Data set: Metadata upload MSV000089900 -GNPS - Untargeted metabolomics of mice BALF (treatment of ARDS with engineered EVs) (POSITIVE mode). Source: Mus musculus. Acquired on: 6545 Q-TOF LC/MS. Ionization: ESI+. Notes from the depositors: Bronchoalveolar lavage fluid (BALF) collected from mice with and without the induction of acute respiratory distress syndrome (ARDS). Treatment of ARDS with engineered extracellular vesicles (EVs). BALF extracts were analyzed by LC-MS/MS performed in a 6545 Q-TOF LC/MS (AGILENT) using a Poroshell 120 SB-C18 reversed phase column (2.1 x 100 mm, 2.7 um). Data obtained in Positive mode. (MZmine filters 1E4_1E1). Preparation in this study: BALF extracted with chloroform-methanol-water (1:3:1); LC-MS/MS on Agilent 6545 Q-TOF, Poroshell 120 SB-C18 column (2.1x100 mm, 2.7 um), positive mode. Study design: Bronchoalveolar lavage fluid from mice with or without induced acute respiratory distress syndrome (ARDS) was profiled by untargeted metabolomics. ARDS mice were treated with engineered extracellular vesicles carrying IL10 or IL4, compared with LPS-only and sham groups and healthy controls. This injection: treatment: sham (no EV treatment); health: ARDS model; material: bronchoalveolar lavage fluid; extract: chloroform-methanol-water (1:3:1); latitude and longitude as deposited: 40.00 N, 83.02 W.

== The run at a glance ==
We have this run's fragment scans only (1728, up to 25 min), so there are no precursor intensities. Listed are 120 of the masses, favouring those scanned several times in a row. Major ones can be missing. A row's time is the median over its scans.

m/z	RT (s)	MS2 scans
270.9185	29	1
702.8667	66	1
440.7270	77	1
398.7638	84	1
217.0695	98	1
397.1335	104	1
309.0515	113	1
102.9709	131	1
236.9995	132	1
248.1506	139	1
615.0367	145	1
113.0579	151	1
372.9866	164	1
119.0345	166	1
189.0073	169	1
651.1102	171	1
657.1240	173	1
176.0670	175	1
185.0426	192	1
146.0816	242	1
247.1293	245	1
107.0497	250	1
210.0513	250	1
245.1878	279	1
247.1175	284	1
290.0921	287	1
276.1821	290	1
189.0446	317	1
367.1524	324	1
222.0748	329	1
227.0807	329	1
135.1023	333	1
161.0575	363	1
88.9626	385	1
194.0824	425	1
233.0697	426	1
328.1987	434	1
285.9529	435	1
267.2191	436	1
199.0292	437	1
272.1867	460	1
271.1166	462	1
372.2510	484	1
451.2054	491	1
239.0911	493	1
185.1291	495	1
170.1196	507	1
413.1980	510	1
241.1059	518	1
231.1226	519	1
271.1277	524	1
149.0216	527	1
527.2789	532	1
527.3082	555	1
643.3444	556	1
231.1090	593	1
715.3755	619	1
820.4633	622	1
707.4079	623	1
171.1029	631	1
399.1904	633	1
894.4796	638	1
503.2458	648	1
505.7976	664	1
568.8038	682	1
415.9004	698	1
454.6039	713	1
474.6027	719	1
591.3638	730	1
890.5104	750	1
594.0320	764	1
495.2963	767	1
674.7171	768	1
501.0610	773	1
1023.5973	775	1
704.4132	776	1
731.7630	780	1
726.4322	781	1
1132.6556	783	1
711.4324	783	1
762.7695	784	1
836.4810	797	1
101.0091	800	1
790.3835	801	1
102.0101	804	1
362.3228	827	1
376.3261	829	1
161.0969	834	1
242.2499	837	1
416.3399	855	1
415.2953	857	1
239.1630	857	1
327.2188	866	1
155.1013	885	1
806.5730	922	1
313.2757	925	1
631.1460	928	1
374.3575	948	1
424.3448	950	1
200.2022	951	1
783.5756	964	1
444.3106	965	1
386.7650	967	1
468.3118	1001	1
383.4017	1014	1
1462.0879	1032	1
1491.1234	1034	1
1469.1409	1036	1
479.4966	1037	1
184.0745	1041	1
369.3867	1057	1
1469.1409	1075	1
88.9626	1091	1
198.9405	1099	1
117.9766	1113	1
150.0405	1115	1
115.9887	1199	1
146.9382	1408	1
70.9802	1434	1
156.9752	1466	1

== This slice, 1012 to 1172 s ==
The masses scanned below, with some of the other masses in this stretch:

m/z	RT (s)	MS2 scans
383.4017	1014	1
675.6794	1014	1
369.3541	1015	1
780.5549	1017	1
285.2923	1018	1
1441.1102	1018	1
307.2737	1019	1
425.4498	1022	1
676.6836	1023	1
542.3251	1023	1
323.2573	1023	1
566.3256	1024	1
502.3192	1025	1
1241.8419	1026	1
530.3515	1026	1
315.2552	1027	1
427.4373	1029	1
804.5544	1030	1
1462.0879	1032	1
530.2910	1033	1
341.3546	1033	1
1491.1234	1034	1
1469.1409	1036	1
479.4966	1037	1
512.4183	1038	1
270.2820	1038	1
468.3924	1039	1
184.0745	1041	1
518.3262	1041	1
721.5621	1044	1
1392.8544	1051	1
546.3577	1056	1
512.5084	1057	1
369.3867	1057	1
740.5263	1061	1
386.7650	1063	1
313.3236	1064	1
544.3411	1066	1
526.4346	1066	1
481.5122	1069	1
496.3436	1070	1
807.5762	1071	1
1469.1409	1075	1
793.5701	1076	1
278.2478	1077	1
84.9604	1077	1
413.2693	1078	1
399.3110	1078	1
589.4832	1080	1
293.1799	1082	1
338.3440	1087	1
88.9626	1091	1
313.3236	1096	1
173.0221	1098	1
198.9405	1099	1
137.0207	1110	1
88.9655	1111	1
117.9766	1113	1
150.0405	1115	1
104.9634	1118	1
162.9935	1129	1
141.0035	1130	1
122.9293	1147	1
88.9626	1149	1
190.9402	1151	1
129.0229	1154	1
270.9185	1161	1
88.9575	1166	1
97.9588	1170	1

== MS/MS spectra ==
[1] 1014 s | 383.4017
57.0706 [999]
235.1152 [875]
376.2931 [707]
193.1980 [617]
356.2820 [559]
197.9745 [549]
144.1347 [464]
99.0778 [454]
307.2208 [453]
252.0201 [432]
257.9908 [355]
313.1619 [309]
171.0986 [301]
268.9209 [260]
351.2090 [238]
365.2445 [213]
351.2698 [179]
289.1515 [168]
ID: Tentative composition C24H51N2O+. Much of the strong signal is not assigned to this ion.

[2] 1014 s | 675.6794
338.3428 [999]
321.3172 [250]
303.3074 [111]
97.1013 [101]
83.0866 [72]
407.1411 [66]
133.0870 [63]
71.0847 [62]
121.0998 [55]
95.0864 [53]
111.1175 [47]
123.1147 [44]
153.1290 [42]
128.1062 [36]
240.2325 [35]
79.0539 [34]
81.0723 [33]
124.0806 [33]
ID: Tentative composition C44H87N2O2+.
Fragment ions: 71.0847: C5H11+; 83.0866: C6H11+; 95.0864: C7H11+; 97.1013: C7H13+; 111.1175: C8H15+; 321.3172: C22H41O+; 338.3428: C22H44NO+

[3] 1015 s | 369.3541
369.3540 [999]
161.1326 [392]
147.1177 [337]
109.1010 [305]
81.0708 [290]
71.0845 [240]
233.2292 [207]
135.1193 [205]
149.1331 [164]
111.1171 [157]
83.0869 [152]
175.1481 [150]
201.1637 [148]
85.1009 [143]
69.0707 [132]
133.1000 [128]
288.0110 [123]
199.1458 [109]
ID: Ion formula C27H45+; adduct and structure open.
Fragment ions: 69.0707: C5H9+; 81.0708: C6H9+; 85.1009: C6H13+; 109.1010: C8H13+; 111.1171: C8H15+; 147.1177: C11H15+; 149.1331: C11H17+; 161.1326: C12H17+; 175.1481: C13H19+; 201.1637: C15H21+; 369.3540: C27H45+ (precursor)

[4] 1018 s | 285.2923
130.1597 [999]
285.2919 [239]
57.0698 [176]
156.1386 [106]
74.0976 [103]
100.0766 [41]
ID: Likely 1,1,3,3-Tetrabutylurea, CCCCN(CCCC)C(O)=[N+](CCCC)CCCC (C17H36N2O, [M+H]+).
Chance of each structure for C17H37N2O [M+H]+: 1,1,3,3-Tetrabutylurea, CCCCN(CCCC)C(O)=[N+](CCCC)CCCC: 72%; something else: 28%
Fragment ions: 57.0698: C4H9+ (*CCCC); 74.0976: C4H12N+; 100.0766: C5H10NO+; 130.1597: C8H20N+ (*N(CCCC)CCCC); 156.1386: C9H18NO+; 285.2919: C17H37N2O+ (precursor)

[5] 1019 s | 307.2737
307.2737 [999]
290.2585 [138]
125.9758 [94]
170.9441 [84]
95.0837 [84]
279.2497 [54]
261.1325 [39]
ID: Appears at about the same time as scan 4, and the two masses fit one molecule, C17H36N2O, as [M+H]+ there and [M+Na]+ here. That would make the ion C17H36N2NaO+.

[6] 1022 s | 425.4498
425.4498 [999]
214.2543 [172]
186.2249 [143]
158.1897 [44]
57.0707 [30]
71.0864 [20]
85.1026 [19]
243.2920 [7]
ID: No confident formula. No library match.

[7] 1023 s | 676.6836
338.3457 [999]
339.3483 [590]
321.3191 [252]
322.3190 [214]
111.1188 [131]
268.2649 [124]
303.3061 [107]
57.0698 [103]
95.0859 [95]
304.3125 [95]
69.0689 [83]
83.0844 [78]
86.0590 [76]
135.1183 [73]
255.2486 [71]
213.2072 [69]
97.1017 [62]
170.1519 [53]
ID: No confident formula. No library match.

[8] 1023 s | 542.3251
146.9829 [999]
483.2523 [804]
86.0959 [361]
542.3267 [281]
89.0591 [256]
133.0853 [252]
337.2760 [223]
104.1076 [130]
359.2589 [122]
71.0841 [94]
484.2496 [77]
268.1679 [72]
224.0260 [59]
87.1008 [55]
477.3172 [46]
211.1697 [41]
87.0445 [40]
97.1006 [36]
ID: Likely formula C26H50NO7P ([M+Na]+, ion C26H50NNaO7P+). Class: Glycerophospholipids.
Fragment ions: 86.0959: C5H12N+; 87.0445: C4H7O2+; 104.1076: C5H14NO+; 146.9829: C2H5NaO4P+; 211.1697: C13H23O2+; 337.2760: C21H37O3+; 359.2589: C23H35O3+; 542.3267: C26H50NNaO7P+ (precursor)

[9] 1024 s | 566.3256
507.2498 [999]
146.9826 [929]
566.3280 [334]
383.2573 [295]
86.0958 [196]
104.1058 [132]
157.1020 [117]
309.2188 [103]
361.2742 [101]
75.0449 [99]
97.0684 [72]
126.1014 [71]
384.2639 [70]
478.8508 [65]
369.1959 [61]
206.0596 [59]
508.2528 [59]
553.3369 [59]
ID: Likely the lipid LPC 20:4 (C28H50NO7P, [M+Na]+).
Fragment ions: 75.0449: C3H7O2+; 86.0958: C5H12N+; 146.9826: C2H5NaO4P+; 157.1020: C12H13+; 206.0596: C14H8NO+; 384.2639: C19H40NNaO3P+; 507.2498: C25H41NaO7P+; 566.3280: C28H50NNaO7P+ (precursor)

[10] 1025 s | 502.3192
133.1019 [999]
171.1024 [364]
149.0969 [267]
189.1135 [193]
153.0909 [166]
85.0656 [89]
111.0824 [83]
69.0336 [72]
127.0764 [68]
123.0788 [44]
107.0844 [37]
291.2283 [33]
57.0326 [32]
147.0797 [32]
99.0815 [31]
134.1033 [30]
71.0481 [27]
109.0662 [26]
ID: Likely CCCc1ccc(C2OC(C(O)CO)C3OC(c4ccc(CCC)cc4)OC(CCC)C3O2)cc1 (C29H40O6, [M+NH4]+). Class: Benzene and substituted derivatives.
Chance of each structure for C29H40O6 [M+NH4]+: CCCc1ccc(C2OC(C(O)CO)C3OC(c4ccc(CCC)cc4)OC(CCC)C3O2)cc1: 79%; something else: 21%
Fragment ions: 69.0336: C4H5O+; 85.0656: C5H9O+; 127.0764: C7H11O2+; 133.1019: C10H13+; 149.0969: C10H13O+; 153.0909: C9H13O2+; 171.1024: C9H15O3+; 189.1135: C9H17O4+

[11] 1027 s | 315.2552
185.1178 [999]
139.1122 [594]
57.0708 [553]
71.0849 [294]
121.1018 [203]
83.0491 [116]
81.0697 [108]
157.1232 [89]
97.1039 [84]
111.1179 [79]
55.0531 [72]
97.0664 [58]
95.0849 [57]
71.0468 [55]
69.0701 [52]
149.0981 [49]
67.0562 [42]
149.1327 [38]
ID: Likely formula C18H34O4 ([M+H]+, ion C18H35O4+).
Chance of each structure for C18H34O4 [M+H]+: Dibutyl sebacate, CCCCOC(=O)CCCCCCCCC(=O)OCCCC: 19%; bis(2-methylpropyl) decanedioate, CC(C)COC(=O)CCCCCCCCC(=O)OCC(C)C: 4%; 10-(2-ethylhexoxy)-10-oxodecanoic acid, CCCCC(CC)COC(=O)CCCCCCCCC(=O)O: 3%; something else: 74%
Fragment ions: 57.0708: C4H9+; 69.0701: C5H9+; 71.0849: C5H11+; 81.0697: C6H9+; 83.0491: C5H7O+; 95.0849: C7H11+; 111.1179: C8H15+; 121.1018: C9H13+; 139.1122: C9H15O+; 157.1232: C9H17O2+; 185.1178: C10H17O3+

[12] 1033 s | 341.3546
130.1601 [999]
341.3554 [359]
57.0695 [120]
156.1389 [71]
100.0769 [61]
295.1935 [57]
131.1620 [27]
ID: Likely formula C21H44N2O ([M+H]+, ion C21H45N2O+). Class: Organic carbonic acids and derivatives.
Chance of each structure for C21H44N2O [M+H]+: 1,1-dibutyl-3-dodecylurea, CCCCCCCCCCCCNC(=O)N(CCCC)CCCC: 48%; something else: 52%
Fragment ions: 57.0695: C4H9+; 100.0769: C5H10NO+; 130.1601: C8H20N+; 156.1389: C9H18NO+; 341.3554: C21H45N2O+ (precursor)

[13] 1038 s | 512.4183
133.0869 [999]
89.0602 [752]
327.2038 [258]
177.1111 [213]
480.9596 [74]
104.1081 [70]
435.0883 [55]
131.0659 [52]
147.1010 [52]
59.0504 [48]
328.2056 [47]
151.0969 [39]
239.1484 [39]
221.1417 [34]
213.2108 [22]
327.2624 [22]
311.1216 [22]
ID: Likely formula C26H54O8 ([M+NH4]+, ion C26H58NO8+). Class: Organooxygen compounds.
Fragment ions: 89.0602: C4H9O2+; 133.0869: C6H13O3+; 147.1010: C7H15O3+; 327.2038: C14H31O8+

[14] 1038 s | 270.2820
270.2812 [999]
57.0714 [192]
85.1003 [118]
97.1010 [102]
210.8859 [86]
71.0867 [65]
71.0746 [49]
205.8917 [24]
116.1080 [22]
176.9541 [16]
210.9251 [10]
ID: Tentative composition C17H36NO+. This scan alone may not settle the call.

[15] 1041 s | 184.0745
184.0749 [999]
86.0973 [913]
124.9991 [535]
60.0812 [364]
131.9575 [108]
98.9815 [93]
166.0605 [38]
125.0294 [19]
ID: Ion formula C5H15NO4P+; adduct and structure open. Possibly formed in the source.
Fragment ions: 60.0812: C3H10N+; 86.0973: C5H12N+; 184.0749: C5H15NO4P+ (precursor)

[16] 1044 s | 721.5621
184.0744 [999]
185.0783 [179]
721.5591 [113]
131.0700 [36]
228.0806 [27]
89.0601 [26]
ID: Candidate ion formulas, none certain: C38H77N2O10+, score 0.28. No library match.

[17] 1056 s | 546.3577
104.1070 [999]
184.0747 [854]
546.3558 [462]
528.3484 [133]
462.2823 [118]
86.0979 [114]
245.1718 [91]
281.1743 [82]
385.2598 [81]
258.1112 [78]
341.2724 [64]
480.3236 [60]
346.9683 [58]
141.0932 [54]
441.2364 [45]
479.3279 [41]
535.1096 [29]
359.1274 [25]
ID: LPC 20:3, C28H52NO7P, [M+H]+; lysophosphatidylcholine by its class-specific fragments.
Fragment ions: 104.1070: C5H14NO+; 184.0747: C5H15NO4P+; 258.1112: C8H21NO6P+; 281.1743: C16H25O4+; 480.3236: C27H47NO4P+; 528.3484: C28H51NO6P+; 546.3558: C28H53NO7P+ (precursor)

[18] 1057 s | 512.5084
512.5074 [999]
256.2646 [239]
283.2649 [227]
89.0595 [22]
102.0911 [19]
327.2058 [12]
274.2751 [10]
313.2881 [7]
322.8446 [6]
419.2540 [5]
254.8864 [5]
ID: Ion formula C32H66NO3+; adduct and structure open.
Fragment ions: 102.0911: C5H12NO+; 256.2646: C16H34NO+; 274.2751: C16H36NO2+; 283.2649: C18H35O2+; 512.5074: C32H66NO3+ (precursor)

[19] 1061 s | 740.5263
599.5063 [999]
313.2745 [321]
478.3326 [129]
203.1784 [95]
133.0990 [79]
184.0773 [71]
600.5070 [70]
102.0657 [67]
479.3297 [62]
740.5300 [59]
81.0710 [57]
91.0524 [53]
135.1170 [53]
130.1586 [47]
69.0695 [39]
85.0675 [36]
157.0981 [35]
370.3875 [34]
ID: Ion formula C41H75NO8P+; adduct and structure open.
Fragment ions: 81.0710: C6H9+; 130.1586: C8H20N+; 135.1170: C10H15+; 313.2745: C19H37O3+; 478.3326: C24H49NO6P+; 479.3297: C28H48O4P+; 599.5063: C39H67O4+; 740.5300: C41H75NO8P+ (precursor)

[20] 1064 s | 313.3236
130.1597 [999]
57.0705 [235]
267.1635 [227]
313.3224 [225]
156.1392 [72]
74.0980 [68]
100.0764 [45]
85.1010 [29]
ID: Likely formula C19H40N2O ([M+H]+, ion C19H41N2O+). Class: Organic carbonic acids and derivatives.
Chance of each structure for C19H40N2O [M+H]+: 1,1-dibutyl-3-decylurea, CCCCCCCCCCNC(=O)N(CCCC)CCCC: 28%; something else: 72%
Fragment ions: 57.0705: C4H9+; 100.0764: C5H10NO+; 130.1597: C8H20N+; 156.1392: C9H18NO+; 313.3224: C19H41N2O+ (precursor)

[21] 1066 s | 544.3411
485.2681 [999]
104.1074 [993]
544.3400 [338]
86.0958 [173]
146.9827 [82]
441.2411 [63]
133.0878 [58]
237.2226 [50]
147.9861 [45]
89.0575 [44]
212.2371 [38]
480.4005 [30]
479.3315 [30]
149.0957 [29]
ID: Ion formula C26H52NNaO7P+; adduct and structure open. Class: Glycerophospholipids.
Fragment ions: 86.0958: C5H12N+; 104.1074: C5H14NO+; 146.9827: C2H5NaO4P+; 237.2226: C16H29O+; 544.3400: C26H52NNaO7P+ (precursor)

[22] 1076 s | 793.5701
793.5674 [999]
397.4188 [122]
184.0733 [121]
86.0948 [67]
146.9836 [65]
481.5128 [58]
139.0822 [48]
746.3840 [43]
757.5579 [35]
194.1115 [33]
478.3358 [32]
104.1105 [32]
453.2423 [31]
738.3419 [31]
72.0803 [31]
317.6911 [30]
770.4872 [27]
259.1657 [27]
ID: No confident formula. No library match.

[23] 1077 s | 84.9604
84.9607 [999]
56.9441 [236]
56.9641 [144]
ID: Reads as inorganic or metal-containing ion. This scan alone may not settle the call.

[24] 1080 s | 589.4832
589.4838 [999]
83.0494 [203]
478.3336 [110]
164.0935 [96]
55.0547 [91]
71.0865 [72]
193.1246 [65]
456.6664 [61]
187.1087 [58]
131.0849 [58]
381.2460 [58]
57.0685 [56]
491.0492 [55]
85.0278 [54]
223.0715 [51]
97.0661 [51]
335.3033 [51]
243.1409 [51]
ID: No confident formula. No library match.

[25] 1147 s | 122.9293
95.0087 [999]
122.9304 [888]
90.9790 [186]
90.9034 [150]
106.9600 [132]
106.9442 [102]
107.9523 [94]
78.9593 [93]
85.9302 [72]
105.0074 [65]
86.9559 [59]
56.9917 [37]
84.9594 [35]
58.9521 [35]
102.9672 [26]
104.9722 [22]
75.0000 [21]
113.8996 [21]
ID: Reads as inorganic or metal-containing ion.

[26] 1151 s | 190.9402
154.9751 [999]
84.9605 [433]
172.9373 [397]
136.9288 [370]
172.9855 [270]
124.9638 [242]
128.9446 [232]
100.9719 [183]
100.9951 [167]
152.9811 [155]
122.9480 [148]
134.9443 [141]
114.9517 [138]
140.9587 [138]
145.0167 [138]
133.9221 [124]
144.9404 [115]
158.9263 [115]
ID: Reads as inorganic or metal-containing ion.

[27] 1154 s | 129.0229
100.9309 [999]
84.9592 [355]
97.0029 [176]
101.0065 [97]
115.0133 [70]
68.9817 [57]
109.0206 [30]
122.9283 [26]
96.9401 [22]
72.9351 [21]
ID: Reads as inorganic or metal-containing ion.

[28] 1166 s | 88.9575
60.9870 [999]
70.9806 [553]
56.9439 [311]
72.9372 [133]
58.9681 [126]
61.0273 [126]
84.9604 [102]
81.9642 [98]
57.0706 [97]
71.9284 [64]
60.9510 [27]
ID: Reads as inorganic or metal-containing ion.

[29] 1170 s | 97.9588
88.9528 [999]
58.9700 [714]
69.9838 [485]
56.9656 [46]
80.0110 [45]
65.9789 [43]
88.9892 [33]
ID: Reads as inorganic or metal-containing ion.

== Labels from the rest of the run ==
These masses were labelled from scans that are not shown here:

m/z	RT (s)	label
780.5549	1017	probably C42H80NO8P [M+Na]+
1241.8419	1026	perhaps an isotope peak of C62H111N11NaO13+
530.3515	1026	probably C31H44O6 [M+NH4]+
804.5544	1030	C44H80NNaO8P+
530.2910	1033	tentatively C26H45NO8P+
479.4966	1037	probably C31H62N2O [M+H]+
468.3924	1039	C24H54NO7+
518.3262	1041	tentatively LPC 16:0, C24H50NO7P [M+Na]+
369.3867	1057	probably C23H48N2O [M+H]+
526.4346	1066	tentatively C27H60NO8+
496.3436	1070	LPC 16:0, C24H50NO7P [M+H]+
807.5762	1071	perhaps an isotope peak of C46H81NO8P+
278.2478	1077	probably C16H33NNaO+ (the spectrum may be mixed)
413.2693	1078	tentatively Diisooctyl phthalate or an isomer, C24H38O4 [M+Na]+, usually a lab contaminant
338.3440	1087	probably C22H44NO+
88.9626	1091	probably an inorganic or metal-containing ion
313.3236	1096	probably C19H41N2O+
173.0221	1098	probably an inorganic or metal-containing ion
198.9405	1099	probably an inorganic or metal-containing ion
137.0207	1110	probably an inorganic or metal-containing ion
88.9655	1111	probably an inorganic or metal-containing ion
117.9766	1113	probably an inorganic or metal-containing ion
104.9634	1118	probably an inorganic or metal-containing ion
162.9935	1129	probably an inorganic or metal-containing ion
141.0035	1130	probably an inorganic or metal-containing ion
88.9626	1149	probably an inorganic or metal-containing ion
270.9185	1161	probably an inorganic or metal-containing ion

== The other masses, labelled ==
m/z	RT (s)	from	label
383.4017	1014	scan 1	tentatively C24H51N2O+ (the spectrum may be mixed)
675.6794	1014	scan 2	tentatively C44H87N2O2+
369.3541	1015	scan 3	C27H45+
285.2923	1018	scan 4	likely 1,1,3,3-Tetrabutylurea, C17H36N2O [M+H]+, usually a lab contaminant
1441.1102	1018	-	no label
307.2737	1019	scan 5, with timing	probably [M+Na]+ of the molecule that gives 285.2923 (likely 1,1,3,3-Tetrabutylurea), usually a lab contaminant
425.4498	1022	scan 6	no label
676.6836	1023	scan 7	no label
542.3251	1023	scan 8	probably C26H50NO7P [M+Na]+
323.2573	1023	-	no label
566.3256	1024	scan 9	likely LPC 20:4, C28H50NO7P [M+Na]+
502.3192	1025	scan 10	likely CCCc1ccc(C2OC(C(O)CO)C3OC(c4ccc(CCC)cc4)OC(CCC)C3O2)cc1, C29H40O6 [M+NH4]+
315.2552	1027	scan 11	probably C18H34O4 [M+H]+
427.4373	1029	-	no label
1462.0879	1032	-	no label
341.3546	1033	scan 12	probably C21H44N2O [M+H]+
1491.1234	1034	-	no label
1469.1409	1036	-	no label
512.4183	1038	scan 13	probably C26H54O8 [M+NH4]+
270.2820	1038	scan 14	tentatively C17H36NO+
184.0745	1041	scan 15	probably C5H15NO4P+
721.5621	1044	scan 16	no label
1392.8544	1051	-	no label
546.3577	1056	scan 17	LPC 20:3, C28H52NO7P [M+H]+
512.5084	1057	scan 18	C32H66NO3+
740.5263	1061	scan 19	C41H75NO8P+
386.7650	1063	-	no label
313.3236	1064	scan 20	probably C19H40N2O [M+H]+
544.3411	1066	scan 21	C26H52NNaO7P+
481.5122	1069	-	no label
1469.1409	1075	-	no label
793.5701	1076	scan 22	no label
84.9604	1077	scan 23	probably an inorganic or metal-containing ion
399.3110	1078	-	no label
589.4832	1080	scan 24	no label
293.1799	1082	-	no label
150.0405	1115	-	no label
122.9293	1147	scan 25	probably an inorganic or metal-containing ion
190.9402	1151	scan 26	probably an inorganic or metal-containing ion
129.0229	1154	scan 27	probably an inorganic or metal-containing ion
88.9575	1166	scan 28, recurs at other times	probably an inorganic or metal-containing ion (perhaps background, or a peak's tail)
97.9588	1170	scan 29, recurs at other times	probably an inorganic or metal-containing ion (perhaps background, or a peak's tail)

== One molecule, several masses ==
- At 1018 s, 2 masses probably come from one molecule, likely 1,1,3,3-Tetrabutylurea (C17H36N2O), usually a lab contaminant: 285.2923 [M+H]+ and 307.2737 [M+Na]+.